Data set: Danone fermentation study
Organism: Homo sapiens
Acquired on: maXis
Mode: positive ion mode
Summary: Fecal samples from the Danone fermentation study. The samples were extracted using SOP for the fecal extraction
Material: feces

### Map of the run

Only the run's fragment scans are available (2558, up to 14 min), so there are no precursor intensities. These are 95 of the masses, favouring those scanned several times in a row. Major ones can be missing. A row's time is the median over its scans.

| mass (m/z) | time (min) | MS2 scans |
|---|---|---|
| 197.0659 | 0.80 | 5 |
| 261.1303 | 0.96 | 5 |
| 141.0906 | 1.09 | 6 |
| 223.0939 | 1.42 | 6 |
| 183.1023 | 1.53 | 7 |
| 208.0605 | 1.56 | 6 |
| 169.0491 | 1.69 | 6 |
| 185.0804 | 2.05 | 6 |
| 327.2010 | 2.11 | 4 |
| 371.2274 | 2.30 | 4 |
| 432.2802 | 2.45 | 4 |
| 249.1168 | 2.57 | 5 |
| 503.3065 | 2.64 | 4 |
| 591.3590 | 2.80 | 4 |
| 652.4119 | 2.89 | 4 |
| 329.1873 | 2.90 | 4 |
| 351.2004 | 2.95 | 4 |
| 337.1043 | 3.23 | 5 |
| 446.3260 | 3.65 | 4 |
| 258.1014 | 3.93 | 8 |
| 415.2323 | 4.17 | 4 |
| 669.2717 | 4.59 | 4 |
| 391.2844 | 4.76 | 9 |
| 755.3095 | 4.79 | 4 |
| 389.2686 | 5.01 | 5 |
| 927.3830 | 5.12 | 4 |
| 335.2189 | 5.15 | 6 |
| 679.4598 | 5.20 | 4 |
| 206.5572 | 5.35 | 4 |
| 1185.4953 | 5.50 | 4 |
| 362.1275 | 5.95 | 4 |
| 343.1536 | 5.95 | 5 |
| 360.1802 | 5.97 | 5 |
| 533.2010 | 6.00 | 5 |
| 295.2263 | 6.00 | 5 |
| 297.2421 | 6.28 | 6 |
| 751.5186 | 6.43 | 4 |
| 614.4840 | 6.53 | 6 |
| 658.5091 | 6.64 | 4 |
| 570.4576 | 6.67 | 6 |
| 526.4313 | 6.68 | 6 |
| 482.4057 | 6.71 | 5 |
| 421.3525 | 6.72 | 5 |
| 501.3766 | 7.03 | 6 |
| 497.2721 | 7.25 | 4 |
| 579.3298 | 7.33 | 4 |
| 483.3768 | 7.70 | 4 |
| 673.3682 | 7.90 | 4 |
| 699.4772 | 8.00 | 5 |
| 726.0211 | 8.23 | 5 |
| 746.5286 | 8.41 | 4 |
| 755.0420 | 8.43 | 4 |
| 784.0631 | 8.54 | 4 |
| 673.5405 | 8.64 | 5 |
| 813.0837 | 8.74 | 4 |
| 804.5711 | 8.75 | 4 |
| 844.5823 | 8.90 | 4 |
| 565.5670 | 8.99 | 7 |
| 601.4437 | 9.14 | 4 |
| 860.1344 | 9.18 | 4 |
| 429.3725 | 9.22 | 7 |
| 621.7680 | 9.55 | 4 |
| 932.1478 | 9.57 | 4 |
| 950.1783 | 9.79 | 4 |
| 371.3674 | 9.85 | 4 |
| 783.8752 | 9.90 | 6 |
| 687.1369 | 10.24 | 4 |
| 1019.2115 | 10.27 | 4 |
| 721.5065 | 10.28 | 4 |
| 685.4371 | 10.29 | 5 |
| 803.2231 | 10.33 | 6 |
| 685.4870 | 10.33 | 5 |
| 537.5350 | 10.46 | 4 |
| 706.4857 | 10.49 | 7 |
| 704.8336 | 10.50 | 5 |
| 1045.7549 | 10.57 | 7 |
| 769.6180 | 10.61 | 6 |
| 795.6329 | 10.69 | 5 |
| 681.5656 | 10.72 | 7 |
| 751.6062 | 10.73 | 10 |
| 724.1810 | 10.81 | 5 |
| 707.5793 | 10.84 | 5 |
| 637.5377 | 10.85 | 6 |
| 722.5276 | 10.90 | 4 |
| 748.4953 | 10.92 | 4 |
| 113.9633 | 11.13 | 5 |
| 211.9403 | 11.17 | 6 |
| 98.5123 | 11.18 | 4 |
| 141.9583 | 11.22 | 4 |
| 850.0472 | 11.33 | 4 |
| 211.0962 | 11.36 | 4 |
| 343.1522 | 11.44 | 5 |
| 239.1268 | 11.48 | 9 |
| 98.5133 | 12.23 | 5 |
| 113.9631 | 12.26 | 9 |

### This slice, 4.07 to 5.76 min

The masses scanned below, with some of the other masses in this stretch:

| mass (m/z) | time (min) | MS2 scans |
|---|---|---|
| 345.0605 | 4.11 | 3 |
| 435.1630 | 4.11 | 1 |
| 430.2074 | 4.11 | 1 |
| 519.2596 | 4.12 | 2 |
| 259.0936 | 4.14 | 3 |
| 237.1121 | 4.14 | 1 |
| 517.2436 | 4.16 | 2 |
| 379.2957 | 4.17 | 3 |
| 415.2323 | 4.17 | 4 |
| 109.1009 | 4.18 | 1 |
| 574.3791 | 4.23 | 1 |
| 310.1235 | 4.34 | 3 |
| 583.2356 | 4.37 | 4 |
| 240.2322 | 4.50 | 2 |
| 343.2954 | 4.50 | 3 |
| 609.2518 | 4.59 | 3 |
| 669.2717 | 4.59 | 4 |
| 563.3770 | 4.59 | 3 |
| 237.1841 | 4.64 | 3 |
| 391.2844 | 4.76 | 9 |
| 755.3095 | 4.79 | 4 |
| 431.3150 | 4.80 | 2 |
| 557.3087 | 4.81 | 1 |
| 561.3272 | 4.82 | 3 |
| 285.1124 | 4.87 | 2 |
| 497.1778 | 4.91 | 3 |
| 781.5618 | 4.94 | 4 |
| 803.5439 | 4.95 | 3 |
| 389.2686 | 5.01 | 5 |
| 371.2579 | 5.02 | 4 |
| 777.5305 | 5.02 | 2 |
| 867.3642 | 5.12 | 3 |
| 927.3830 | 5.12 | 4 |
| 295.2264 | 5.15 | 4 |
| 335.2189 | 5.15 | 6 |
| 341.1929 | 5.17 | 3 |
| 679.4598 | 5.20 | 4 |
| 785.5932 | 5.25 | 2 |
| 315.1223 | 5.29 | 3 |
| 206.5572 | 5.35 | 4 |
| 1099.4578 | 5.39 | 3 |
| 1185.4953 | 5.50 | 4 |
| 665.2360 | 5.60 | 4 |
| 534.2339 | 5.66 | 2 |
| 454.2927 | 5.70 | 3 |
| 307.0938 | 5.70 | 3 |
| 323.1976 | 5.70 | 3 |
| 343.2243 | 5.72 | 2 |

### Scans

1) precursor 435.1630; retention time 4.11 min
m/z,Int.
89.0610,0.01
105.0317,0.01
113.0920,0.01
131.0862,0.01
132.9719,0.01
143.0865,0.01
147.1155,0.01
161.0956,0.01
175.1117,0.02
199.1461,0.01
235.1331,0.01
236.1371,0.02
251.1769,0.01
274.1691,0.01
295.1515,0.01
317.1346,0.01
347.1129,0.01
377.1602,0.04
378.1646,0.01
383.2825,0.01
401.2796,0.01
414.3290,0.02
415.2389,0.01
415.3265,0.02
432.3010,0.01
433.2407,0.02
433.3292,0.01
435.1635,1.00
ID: Ion formula probably C20H28NaO9+. A better scan would help confirm this.

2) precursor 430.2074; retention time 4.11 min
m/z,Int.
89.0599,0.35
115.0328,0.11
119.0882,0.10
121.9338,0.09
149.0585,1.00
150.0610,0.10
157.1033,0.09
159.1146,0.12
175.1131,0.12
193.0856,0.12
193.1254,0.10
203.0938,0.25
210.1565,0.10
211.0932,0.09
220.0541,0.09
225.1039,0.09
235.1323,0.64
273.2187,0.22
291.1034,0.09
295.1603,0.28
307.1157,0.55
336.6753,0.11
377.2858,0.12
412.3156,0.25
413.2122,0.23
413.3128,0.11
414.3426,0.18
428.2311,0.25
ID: Ion formula C20H32NO9+; adduct and structure open. A better scan would help confirm this.

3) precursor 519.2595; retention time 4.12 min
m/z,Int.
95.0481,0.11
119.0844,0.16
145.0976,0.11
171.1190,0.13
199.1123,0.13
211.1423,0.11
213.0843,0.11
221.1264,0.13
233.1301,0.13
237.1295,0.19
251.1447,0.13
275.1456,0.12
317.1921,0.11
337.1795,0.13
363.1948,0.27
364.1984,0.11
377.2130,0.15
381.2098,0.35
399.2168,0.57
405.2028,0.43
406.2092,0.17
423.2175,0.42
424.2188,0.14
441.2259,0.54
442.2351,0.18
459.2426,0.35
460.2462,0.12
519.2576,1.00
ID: Ion formula probably C28H39O9+. A better scan would help confirm this.

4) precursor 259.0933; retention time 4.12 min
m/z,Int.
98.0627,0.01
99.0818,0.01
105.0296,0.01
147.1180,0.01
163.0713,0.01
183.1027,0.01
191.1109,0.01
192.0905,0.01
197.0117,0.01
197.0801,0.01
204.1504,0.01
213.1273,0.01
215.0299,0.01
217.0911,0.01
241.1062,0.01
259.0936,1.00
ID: Ion formula probably C13H16NaO4+. A better scan would help confirm this.

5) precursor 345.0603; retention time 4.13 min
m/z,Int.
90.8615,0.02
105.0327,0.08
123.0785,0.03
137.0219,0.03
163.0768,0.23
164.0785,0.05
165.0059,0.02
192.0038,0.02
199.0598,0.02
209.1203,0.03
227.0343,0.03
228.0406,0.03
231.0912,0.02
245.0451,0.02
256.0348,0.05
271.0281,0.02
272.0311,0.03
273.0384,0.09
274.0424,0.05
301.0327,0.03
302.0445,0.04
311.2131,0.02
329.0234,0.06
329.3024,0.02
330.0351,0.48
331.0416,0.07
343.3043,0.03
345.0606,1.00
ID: Ion formula C17H13O8+; adduct and structure open. A better scan would help confirm this.

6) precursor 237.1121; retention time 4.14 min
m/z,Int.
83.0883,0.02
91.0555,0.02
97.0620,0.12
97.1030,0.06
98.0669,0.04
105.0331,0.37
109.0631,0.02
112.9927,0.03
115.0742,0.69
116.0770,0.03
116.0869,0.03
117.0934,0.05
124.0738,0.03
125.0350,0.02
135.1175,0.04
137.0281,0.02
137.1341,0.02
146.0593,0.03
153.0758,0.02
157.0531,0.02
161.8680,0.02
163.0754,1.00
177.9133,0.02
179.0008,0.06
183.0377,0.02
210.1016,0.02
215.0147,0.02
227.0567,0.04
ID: Ion C13H17O4+, likely [M+H]+ of C13H16O4; structure open. A better scan would help confirm this.
Peak assignments: m/z 105.0331 C7H5O+; m/z 115.0742 C6H11O2+; m/z 135.1175 C10H15+; m/z 163.0754 C10H11O2+

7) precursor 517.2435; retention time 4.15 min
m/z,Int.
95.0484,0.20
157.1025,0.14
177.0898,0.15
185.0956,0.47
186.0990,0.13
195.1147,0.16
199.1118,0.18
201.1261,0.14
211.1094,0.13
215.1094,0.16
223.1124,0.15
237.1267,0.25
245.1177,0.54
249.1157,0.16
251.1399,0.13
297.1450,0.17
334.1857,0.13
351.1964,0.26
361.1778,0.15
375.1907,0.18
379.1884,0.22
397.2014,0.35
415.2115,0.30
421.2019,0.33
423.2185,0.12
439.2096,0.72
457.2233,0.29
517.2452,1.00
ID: Ion C28H37O9+, likely [M+H]+ of C28H36O9; structure open.

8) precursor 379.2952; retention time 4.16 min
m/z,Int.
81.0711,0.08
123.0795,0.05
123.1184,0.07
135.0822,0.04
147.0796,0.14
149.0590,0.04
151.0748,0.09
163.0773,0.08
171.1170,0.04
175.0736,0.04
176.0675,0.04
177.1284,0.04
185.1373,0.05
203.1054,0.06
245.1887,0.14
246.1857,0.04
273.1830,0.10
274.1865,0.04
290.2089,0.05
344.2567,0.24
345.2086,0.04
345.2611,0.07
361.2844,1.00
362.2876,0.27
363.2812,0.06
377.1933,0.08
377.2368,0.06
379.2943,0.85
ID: Ion C22H39N2O3+, likely [M+H]+ of C22H38N2O3; structure open.
Peak assignments: m/z 123.0795 C8H11O+; m/z 147.0796 C10H11O+; m/z 151.0748 C9H11O2+; m/z 171.1170 C13H15+; m/z 203.1054 C13H15O2+; m/z 245.1887 C17H25O+; m/z 344.2567 C22H34NO2+; m/z 361.2844 C22H37N2O2+; m/z 379.2943 precursor

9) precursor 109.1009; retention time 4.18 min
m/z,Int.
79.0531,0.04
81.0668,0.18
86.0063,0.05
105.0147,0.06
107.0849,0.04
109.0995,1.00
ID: Ion formula probably C8H13+.

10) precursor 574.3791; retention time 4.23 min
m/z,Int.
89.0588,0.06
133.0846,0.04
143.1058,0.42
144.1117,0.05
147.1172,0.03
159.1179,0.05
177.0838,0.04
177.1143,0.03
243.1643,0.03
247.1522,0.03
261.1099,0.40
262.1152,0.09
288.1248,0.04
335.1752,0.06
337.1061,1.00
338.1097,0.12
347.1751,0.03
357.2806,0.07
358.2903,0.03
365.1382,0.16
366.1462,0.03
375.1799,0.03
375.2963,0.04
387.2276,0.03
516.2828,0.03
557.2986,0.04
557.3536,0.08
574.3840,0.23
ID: Ion formula probably C26H56NO12+. The call may need more than this one scan. Much of the strong signal is not assigned to this ion.

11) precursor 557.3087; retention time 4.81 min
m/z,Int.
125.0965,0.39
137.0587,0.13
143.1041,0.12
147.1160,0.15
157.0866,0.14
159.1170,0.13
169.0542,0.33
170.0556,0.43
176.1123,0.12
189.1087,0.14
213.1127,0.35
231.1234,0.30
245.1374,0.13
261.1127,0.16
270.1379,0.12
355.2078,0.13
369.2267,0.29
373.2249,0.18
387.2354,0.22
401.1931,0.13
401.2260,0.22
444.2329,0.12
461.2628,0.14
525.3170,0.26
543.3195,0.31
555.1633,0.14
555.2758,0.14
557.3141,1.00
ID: Low-mass fragments fit 170.0556 C6H8N3O3+, 159.1170 C12H15+, 147.1160 C11H15+. No confident formula. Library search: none.

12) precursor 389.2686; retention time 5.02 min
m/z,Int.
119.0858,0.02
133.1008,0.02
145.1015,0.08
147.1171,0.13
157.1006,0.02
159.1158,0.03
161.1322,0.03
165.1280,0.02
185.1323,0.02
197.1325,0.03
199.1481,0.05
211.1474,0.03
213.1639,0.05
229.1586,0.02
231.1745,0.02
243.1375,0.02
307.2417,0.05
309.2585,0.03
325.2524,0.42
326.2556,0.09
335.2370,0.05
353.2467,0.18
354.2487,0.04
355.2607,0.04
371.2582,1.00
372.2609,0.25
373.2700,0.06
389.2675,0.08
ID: Ion formula C24H37O4+; adduct and structure open. Likely class: Steroids and steroid derivatives.
Peak assignments: m/z 145.1015 C11H13+; m/z 147.1171 C11H15+; m/z 199.1481 C15H19+; m/z 213.1639 C16H21+; m/z 307.2417 C23H31+; m/z 325.2524 C23H33O+; m/z 335.2370 C24H31O+; m/z 353.2467 C24H33O2+; m/z 371.2582 C24H35O3+; m/z 389.2675 precursor

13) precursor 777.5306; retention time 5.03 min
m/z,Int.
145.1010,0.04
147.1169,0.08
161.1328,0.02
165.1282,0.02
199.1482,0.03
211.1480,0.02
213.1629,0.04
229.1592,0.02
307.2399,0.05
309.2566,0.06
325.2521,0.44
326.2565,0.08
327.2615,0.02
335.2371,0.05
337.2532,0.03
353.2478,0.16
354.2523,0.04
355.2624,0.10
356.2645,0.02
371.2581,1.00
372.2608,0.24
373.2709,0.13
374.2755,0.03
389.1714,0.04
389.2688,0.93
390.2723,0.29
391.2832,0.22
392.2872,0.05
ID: Ion formula C48H73O8+; adduct and structure open.
Peak assignments: m/z 147.1169 C11H15+; m/z 213.1629 C16H21+; m/z 309.2566 C23H33+; m/z 325.2521 C23H33O+; m/z 335.2371 C24H31O+; m/z 353.2478 C24H33O2+; m/z 355.2624 C24H35O2+; m/z 371.2581 C24H35O3+; m/z 389.2688 C24H37O4+; m/z 391.2832 C24H39O4+

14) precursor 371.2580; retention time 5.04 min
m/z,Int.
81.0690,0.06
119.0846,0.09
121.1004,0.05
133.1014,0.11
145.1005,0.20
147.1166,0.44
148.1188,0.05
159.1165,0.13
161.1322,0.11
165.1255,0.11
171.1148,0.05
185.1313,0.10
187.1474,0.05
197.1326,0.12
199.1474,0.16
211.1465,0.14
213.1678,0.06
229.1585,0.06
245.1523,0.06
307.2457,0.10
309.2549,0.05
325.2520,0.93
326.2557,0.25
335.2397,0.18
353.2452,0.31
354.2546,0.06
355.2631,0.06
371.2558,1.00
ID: Ion formula C24H35O3+; adduct and structure open.
Peak assignments: m/z 81.0690 C6H9+; m/z 119.0846 C9H11+; m/z 121.1004 C9H13+; m/z 133.1014 C10H13+; m/z 145.1005 C11H13+; m/z 147.1166 C11H15+; m/z 159.1165 C12H15+; m/z 161.1322 C12H17+; m/z 185.1313 C14H17+; m/z 187.1474 C14H19+; m/z 197.1326 C15H17+; m/z 199.1474 C15H19+; m/z 229.1585 C16H21O+; m/z 245.1523 C16H21O2+; m/z 325.2520 C23H33O+; m/z 371.2558 precursor
Possible structures for C24H34O3 [M+H]+ (probability): CC(CCC(=O)O)C1CCC2C3C=CC4C=CCCC4(C)C3CC(=O)C12C (in silico): 10%; 3-Oxo-5beta-chola-8(14),11-dien-24-oic Acid, CC(CCC(=O)O)C1CCC2=C3CCC4CC(=O)CCC4(C)C3C=CC21C: 4%; none of these: 86%

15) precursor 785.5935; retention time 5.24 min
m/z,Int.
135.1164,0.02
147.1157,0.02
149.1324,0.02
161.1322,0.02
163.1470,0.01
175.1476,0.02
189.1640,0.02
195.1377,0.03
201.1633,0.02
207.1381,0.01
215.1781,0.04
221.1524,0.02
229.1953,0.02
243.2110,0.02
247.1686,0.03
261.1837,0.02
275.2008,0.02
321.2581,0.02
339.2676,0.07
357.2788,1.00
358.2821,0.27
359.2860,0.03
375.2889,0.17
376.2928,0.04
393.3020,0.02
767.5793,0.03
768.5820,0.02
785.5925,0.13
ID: Ion formula C48H81O8+; adduct and structure open.
Peak assignments: m/z 215.1781 C16H23+; m/z 339.2676 C24H35O+; m/z 357.2788 C24H37O2+; m/z 375.2889 C24H39O3+; m/z 785.5925 precursor

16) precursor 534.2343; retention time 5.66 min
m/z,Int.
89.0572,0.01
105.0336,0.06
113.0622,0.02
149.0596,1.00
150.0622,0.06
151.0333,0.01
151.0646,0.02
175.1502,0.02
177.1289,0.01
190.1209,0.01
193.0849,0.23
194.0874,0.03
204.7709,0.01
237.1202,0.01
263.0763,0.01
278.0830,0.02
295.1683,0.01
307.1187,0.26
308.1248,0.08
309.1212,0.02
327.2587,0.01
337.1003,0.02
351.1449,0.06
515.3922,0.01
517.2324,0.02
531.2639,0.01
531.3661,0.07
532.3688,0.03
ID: Ion formula C27H36NO10+; adduct and structure open.
Peak assignments: m/z 105.0336 C7H5O+; m/z 149.0596 C9H9O2+; m/z 193.0849 C11H13O3+; m/z 307.1187 C19H17NO3+•

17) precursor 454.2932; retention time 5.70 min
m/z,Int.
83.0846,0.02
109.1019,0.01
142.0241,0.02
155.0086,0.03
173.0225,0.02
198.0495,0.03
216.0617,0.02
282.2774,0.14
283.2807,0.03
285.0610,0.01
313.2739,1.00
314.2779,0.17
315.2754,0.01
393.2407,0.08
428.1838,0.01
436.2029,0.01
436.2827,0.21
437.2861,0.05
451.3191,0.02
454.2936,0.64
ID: Fragments are those of a lysophosphatidylethanolamine. Mass fits LPE 16:0, C21H44NO7P, as [M+H]+.
Peak assignments: m/z 313.2739 C19H37O3+; m/z 436.2827 C21H43NO6P+; m/z 454.2936 precursor

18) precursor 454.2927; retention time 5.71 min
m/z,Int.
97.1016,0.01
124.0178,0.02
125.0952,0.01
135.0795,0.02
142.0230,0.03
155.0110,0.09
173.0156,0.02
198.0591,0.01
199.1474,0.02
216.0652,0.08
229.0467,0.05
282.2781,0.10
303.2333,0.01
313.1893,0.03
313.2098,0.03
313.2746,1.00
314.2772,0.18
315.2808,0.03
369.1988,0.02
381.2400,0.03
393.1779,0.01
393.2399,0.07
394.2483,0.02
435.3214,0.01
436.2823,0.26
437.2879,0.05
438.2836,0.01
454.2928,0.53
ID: Lipid: LPE 16:0 (C21H44NO7P, [M+H]+).
Peak assignments: m/z 155.0110 C3H8O5P+; m/z 229.0467 C6H14O7P+; m/z 282.2781 C18H36NO+; m/z 393.2399 C19H38O6P+; m/z 436.2823 C21H43NO6P+; m/z 454.2928 precursor

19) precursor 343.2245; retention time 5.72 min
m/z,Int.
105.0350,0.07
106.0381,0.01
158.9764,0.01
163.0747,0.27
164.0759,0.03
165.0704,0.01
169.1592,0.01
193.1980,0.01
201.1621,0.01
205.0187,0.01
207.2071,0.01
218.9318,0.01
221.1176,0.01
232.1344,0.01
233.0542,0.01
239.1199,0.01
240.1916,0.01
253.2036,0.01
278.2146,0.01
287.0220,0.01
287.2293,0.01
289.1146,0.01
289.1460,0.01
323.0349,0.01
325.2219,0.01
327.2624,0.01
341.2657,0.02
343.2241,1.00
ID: Ion formula C20H32NaO3+; adduct and structure open.
Peak assignments: m/z 163.0747 C10H11O2+; m/z 169.1592 C11H21O+; m/z 343.2241 precursor
Possible structures for C20H32O3 [M+Na]+ (probability): Grindelic acid, CC1=CCC2C(C)(C)CCCC2(C)C12CCC(C)(CC(=O)O)O2: 19%; none of these: 81%

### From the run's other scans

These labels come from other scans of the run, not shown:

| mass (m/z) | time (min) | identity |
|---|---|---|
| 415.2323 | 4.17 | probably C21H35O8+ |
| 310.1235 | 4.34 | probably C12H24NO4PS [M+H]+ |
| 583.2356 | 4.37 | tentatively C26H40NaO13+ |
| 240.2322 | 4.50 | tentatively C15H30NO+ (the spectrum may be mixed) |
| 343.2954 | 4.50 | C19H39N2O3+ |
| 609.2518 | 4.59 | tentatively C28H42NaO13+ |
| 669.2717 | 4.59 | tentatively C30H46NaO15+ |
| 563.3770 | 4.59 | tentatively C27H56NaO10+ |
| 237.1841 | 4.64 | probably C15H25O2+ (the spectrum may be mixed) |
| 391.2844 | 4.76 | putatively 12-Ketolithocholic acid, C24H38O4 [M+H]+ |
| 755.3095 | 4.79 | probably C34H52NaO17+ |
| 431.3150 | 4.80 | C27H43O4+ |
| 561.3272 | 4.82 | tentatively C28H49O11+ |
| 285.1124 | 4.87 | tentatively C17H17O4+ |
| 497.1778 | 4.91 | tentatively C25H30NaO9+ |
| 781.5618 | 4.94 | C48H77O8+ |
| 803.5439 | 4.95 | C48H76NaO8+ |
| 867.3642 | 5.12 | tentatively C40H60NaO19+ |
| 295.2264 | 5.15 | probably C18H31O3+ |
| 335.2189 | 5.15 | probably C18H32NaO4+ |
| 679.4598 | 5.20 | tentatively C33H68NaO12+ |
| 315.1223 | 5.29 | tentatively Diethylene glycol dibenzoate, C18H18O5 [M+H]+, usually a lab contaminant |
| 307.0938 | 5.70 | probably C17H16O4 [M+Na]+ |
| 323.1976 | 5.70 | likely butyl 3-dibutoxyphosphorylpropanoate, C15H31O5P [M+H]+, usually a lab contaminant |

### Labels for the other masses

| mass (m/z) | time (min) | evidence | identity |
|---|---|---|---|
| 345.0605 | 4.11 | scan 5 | probably C17H13O8+ |
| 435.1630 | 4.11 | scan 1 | tentatively C20H28NaO9+ |
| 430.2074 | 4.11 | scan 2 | probably C20H32NO9+ |
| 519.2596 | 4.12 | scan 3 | tentatively C28H39O9+ |
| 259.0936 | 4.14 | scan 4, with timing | probably [M+Na]+ of the molecule that gives 237.1121 (C13H16O4) |
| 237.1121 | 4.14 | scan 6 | probably C13H16O4 [M+H]+ |
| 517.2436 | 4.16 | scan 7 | probably C28H36O9 [M+H]+ |
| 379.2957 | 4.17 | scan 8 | probably C22H38N2O3 [M+H]+ |
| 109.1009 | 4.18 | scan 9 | tentatively C8H13+ |
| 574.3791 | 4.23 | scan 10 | tentatively C26H56NO12+ (the spectrum may be mixed) |
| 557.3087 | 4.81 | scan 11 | unknown |
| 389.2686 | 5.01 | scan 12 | C24H37O4+ |
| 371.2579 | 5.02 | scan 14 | C24H35O3+ |
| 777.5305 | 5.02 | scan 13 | C48H73O8+ |
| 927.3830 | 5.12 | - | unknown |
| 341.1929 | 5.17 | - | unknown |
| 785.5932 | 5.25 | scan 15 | C48H81O8+ |
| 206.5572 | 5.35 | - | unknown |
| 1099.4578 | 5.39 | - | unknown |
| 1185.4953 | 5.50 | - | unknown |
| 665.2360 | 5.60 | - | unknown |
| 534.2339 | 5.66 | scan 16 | C27H36NO10+ |
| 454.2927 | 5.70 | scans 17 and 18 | LPE 16:0, C21H44NO7P [M+H]+ |
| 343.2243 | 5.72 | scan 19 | C20H32NaO3+ |

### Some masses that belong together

- At 4.14 min, 2 masses probably come from one molecule, C13H16O4: 237.1121 [M+H]+ and 259.0936 [M+Na]+.